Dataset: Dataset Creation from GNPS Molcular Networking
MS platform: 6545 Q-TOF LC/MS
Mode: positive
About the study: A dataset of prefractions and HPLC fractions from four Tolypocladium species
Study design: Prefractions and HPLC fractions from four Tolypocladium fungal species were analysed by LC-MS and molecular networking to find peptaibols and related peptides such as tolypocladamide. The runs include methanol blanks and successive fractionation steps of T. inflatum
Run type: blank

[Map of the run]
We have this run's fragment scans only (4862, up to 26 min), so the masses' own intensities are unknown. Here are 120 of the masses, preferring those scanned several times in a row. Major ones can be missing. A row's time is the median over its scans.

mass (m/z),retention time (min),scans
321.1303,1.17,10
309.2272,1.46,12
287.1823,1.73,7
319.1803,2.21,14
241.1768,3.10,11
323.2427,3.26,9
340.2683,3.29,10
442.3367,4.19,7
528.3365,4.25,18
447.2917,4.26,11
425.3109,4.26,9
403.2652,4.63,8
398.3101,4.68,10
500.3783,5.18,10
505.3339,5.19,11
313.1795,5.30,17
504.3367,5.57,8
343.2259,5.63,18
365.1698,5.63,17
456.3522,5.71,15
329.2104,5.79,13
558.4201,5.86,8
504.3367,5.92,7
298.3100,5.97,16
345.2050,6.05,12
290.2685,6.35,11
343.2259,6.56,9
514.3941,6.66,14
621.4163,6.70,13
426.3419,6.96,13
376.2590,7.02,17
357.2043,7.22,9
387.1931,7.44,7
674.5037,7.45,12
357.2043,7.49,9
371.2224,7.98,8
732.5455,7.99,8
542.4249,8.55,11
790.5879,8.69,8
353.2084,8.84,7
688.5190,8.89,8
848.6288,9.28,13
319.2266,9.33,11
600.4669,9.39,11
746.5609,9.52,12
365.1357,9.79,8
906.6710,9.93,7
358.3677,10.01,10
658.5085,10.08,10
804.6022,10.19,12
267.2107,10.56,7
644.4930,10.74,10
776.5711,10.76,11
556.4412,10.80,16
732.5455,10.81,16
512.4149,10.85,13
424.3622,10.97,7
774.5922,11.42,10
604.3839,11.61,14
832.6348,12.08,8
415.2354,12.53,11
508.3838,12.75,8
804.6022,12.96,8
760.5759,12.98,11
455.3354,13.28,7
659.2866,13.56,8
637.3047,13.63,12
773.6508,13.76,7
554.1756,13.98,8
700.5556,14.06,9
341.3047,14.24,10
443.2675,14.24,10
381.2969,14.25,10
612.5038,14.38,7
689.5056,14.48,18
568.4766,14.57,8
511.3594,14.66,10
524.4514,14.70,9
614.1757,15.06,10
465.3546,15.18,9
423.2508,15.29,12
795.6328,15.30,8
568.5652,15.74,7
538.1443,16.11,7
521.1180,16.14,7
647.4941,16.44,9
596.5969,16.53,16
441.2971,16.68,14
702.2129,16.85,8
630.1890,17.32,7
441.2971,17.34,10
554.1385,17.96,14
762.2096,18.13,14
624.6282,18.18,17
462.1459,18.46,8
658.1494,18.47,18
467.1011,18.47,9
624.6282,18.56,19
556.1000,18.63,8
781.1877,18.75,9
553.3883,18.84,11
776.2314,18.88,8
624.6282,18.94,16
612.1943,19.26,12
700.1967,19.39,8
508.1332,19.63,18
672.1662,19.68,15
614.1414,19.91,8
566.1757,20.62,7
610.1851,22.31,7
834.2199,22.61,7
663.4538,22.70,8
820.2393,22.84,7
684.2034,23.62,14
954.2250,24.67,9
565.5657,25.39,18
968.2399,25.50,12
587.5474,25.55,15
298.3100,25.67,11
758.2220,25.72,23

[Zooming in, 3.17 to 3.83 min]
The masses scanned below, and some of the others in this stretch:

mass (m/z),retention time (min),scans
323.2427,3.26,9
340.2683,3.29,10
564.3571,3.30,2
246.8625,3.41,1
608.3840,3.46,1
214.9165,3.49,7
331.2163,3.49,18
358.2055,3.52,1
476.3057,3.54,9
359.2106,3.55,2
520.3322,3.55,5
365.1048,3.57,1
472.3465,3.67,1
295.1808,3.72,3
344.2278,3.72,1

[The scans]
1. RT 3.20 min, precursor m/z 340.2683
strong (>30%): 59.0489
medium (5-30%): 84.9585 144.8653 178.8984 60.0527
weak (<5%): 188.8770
C16H38NO6+; most likely C16H34O6 as [M+NH4]+. No structure assigned. (p = 0.92). Likely class: Organooxygen compounds. This scan alone may not settle the call.
Possible structures for C16H34O6 [M+NH4]+ (probability): COCC(C)OCC(C)OCC(C)OCC(C)OCC(C)O, p=0.09 | COC(C)COC(C)COC(C)COC(C)COC(C)CO, p=0.09 | other, p=0.82
Fragment ions: 59.0489 = C3H7O+

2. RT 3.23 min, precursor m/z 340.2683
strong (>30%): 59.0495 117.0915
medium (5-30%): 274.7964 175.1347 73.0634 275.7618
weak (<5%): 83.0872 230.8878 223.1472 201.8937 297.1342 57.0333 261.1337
C16H38NO6+; most likely C16H34O6 as [M+NH4]+. No structure assigned. (p = 0.96). Likely class: Organooxygen compounds.
Possible structures for C16H34O6 [M+NH4]+ (probability): COCC(C)OCC(C)OCC(C)OCC(C)OCC(C)O, p=0.10 | COC(C)COC(C)COC(C)COC(C)COC(C)CO, p=0.10 | other, p=0.80
Fragment ions: 59.0495 = C3H7O+ | 117.0915 = C6H13O2+ | 175.1347 = C12H17N+•

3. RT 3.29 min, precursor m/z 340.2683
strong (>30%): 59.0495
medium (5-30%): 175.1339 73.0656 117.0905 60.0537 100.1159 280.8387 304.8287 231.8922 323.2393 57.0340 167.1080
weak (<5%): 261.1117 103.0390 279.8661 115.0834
Low-mass fragments fit 73.0656 C4H9O+, 59.0495 C3H7O+, 57.0340 C3H5O+. Formula: undetermined. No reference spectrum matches.

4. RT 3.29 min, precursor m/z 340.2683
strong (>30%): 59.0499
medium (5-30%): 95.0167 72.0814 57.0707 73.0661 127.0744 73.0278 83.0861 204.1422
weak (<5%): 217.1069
Ion formula C16H38NO6+; adduct and structure open. (p = 0.97). Likely class: Organooxygen compounds. This scan alone may not settle the call.
Fragment ions: 57.0707 = C4H9+ | 59.0499 = C3H7O+ | 73.0278 = C3H5O2+ | 83.0861 = C6H11+ | 127.0744 = C7H11O2+

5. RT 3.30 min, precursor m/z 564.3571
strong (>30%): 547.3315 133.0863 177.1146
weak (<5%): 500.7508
Ion formula C24H54NO13+; adduct and structure open. (p = 0.96). Likely class: Organooxygen compounds.
Fragment ions: 133.0863 = C6H13O3+ | 177.1146 = C11H15NO+• | 547.3315 = C24H51O13+ (NH3 lost)

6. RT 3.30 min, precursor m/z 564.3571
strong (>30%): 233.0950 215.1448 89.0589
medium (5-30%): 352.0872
Likely dodecaethylene glycol, OCCOCCOCCOCCOCCOCCOCCOCCOCCOCCOCCOCCO (C24H50O13, [M+NH4]+). This scan alone may not settle the call. (p = 0.75).
Possible structures for C24H50O13 [M+NH4]+ (probability): dodecaethylene glycol, OCCOCCOCCOCCOCCOCCOCCOCCOCCOCCOCCOCCO, p=0.75 | OCCOCCOCCOCCOCCOCCCCOCCOCCOCCOCCOCCOO, p=0.03 | COC(COCCOCCOCCOCCOCCOCCOCCOCCOCCOCCO)OC, p=0.03 | other, p=0.19
Fragment ions: 89.0589 = C4H9O2+ (piece *CCOCCO) | 233.0950 = C17H13O+

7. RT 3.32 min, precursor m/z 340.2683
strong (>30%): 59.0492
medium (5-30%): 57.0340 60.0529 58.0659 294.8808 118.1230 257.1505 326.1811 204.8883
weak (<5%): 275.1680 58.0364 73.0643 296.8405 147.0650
C16H38NO6+; most likely C16H34O6 as [M+NH4]+. No structure assigned. (p = 0.91). Likely class: Organooxygen compounds. This scan alone may not settle the call.
Possible structures for C16H34O6 [M+NH4]+ (probability): COCC(C)OCC(C)OCC(C)OCC(C)OCC(C)O, p=0.09 | COC(C)COC(C)COC(C)COC(C)COC(C)CO, p=0.09 | other, p=0.82
Fragment ions: 57.0340 = C3H5O+ | 59.0492 = C3H7O+

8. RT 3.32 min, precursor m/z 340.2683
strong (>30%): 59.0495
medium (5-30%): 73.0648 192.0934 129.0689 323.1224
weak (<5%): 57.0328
C16H38NO6+; most likely C16H34O6 as [M+NH4]+. No structure assigned. (p = 0.90). Likely class: Organooxygen compounds. This scan alone may not settle the call.
Possible structures for C16H34O6 [M+NH4]+ (probability): COCC(C)OCC(C)OCC(C)OCC(C)OCC(C)O, p=0.09 | COC(C)COC(C)COC(C)COC(C)COC(C)CO, p=0.09 | other, p=0.82
Fragment ions: 57.0328 = C3H5O+ | 59.0495 = C3H7O+ | 73.0648 = C4H9O+ | 129.0689 = C10H9+

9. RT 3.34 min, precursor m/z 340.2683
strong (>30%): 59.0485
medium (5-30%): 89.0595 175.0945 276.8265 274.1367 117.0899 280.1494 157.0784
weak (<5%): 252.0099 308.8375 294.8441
C16H38NO6+; most likely C16H34O6 as [M+NH4]+. No structure assigned. (p = 0.90). Likely class: Organooxygen compounds. This scan alone may not settle the call.
Possible structures for C16H34O6 [M+NH4]+ (probability): COCC(C)OCC(C)OCC(C)OCC(C)OCC(C)O, p=0.09 | COC(C)COC(C)COC(C)COC(C)COC(C)CO, p=0.09 | other, p=0.82
Fragment ions: 59.0485 = C3H7O+ | 89.0595 = C4H9O2+ | 117.0899 = C6H13O2+

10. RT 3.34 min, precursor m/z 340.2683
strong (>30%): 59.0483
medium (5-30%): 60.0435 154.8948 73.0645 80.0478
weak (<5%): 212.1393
Ion formula C16H38NO6+; adduct and structure open. (p = 0.95). Likely class: Organooxygen compounds. This scan alone may not settle the call.
Fragment ions: 59.0483 = C3H7O+ | 73.0645 = C4H9O+

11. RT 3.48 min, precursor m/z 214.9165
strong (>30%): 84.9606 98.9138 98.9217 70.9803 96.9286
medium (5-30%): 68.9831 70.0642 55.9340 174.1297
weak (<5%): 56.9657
Likely inorganic or metal-containing ion. (p = 0.65)

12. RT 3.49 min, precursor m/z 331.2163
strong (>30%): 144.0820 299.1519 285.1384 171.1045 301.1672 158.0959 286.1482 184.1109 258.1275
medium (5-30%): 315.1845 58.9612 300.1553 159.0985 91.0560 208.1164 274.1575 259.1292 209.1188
Ion formula probably C23H27N2+.

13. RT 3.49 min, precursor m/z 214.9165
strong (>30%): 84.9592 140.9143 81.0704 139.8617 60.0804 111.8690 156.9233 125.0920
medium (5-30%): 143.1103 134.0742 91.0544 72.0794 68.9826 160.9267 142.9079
Ion formula C3H2Cl2N2O3P+; adduct and structure open. This scan alone may not settle the call. Much of the strong signal is not assigned to this ion.

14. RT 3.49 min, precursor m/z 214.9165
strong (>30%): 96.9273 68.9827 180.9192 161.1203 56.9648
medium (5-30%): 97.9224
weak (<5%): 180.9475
Likely inorganic or metal-containing ion. (p = 0.65)

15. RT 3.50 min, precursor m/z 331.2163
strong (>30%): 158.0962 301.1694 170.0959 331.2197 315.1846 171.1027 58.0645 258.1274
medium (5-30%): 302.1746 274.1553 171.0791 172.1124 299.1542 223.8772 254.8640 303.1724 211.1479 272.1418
Precursor loses C3H9N to 272.1418. Low-mass fragments fit 172.1124 C12H14N+, 170.0959 C12H12N+, 158.0962 C11H12N+, 58.0645 C3H8N+. Ranked ion formulas (unconfirmed): C23H27N2+ 0.45. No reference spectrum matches.

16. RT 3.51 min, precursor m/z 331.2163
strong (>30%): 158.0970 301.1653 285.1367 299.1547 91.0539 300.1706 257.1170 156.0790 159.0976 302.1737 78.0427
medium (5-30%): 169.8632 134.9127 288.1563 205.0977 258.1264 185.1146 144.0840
Ion formula probably C23H27N2+. Much of the strong signal is not assigned to this ion.

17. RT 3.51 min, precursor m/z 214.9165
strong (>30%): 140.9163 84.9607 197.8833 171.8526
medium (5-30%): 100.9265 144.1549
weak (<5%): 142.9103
Likely inorganic or metal-containing ion. (p = 0.65)

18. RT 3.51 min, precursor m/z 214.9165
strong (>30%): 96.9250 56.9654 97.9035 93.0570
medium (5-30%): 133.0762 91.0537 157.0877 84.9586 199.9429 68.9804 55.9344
Likely inorganic or metal-containing ion. (p = 0.65)

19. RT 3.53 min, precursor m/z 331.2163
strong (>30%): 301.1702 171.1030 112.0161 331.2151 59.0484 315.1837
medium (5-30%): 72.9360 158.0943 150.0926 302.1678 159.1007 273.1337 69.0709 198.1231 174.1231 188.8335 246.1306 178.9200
C23H27N2+; most likely C23H26N2 as [M+H]+. No structure assigned.

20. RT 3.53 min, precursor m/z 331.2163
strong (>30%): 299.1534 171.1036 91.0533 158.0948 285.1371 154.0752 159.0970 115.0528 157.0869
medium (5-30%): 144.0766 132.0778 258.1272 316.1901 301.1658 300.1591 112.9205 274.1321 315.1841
Ion formula probably C23H27N2+. Much of the strong signal is not assigned to this ion.

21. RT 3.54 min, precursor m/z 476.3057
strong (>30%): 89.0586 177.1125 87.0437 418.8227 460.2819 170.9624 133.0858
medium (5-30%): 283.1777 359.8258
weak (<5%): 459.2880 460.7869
Likely decaethylene glycol, OCCOCCOCCOCCOCCOCCOCCOCCOCCOCCO (C20H42O11, [M+NH4]+). (p = 0.83).
Possible structures for C20H42O11 [M+NH4]+ (probability): decaethylene glycol, OCCOCCOCCOCCOCCOCCOCCOCCOCCOCCO, p=0.83 | other, p=0.17
Fragment ions: 87.0437 = C4H7O2+ | 89.0586 = C4H9O2+ (piece *CCOCCO) | 133.0858 = C6H13O3+ (piece *CCOCCOCCO) | 177.1125 = C8H17O4+ (piece *CCOCCOCCOCCO)

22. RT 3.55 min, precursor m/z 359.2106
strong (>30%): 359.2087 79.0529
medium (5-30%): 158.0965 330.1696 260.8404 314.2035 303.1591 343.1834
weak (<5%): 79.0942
Ion formula probably C24H27N2O+. This scan alone may not settle the call.

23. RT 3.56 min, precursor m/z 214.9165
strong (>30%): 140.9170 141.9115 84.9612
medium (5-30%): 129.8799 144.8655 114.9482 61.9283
Likely inorganic or metal-containing ion. (p = 0.80)

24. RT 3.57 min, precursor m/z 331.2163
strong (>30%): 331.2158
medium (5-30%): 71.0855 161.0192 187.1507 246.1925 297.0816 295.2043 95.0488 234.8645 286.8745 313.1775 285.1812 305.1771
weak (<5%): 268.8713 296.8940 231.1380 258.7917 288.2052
Ion formula C23H27N2+; adduct and structure open. This scan alone may not settle the call.

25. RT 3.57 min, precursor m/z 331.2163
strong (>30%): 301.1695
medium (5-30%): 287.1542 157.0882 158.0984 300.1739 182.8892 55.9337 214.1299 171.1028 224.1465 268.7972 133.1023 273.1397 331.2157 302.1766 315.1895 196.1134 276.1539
C23H27N2+; most likely C23H26N2 as [M+H]+. No structure assigned. (p = 0.81).
Possible structures (probability): Leucomalachite green, CN(C)c1ccc(C(c2ccccc2)c2ccc(N(C)C)cc2)cc1 as [M+H]+, p=0.22 | CCN(CC)c1ccc(C=Cc2ccc3ccc(C)cc3[n+]2C)cc1 as [M]+, p=0.04 | CCN(CC)c1ccc(C=Cc2ccc3cc(C)ccc3[n+]2C)cc1 as [M]+, p=0.03 | other, p=0.71
Fragment ions: 157.0882 = C11H11N+• | 273.1397 = C19H17N2+ (C4H10 lost) | 287.1542 = C20H19N2+ (C3H8 lost) | 300.1739 = C22H22N+ (CH5N lost) | 301.1695 = C21H21N2+ (C2H6 lost) | 331.2157 = C23H27N2+ (precursor)

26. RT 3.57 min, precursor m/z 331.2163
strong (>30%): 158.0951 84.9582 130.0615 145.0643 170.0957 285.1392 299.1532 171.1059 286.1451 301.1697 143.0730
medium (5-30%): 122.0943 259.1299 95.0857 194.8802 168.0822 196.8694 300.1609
C23H27N2+; most likely C23H26N2 as [M+H]+. No structure assigned. Much of the strong signal is not assigned to this ion.

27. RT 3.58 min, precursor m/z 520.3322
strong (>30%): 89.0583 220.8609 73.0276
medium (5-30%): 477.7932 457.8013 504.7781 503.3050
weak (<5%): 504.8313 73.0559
Ion formula probably C22H50NO12+.

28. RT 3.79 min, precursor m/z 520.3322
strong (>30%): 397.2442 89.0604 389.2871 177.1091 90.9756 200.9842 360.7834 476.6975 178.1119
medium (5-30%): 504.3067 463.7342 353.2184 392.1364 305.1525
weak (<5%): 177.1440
Ion formula probably C22H50NO12+. This scan alone may not settle the call. Much of the strong signal is not assigned to this ion.

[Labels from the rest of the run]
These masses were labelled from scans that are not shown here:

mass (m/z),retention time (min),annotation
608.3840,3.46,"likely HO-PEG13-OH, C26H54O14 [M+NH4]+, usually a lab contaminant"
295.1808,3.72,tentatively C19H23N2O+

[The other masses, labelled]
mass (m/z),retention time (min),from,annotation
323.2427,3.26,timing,probably [M+H]+ of the molecule that gives 340.2683 (C16H34O6)
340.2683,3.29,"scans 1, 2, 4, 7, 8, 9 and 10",probably C16H34O6 [M+NH4]+
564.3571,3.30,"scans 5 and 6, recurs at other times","likely dodecaethylene glycol, C24H50O13 [M+NH4]+, usually a lab contaminant (perhaps background, or a peak's tail)"
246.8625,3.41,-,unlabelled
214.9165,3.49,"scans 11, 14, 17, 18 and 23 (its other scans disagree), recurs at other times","probably an inorganic or metal-containing ion (perhaps background, or a peak's tail)"
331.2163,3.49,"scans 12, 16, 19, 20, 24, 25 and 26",probably C23H26N2 [M+H]+
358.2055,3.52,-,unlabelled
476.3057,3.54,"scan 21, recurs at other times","likely decaethylene glycol, C20H42O11 [M+NH4]+, usually a lab contaminant (perhaps background, or a peak's tail)"
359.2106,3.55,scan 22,tentatively C24H27N2O+
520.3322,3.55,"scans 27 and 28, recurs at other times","tentatively C22H50NO12+ (perhaps background, or a peak's tail)"
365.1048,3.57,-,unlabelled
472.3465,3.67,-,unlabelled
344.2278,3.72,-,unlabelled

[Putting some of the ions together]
- At 3.29 min, 2 masses probably come from one molecule, C16H34O6: 340.2683 [M+NH4]+ and 323.2427 [M+H]+.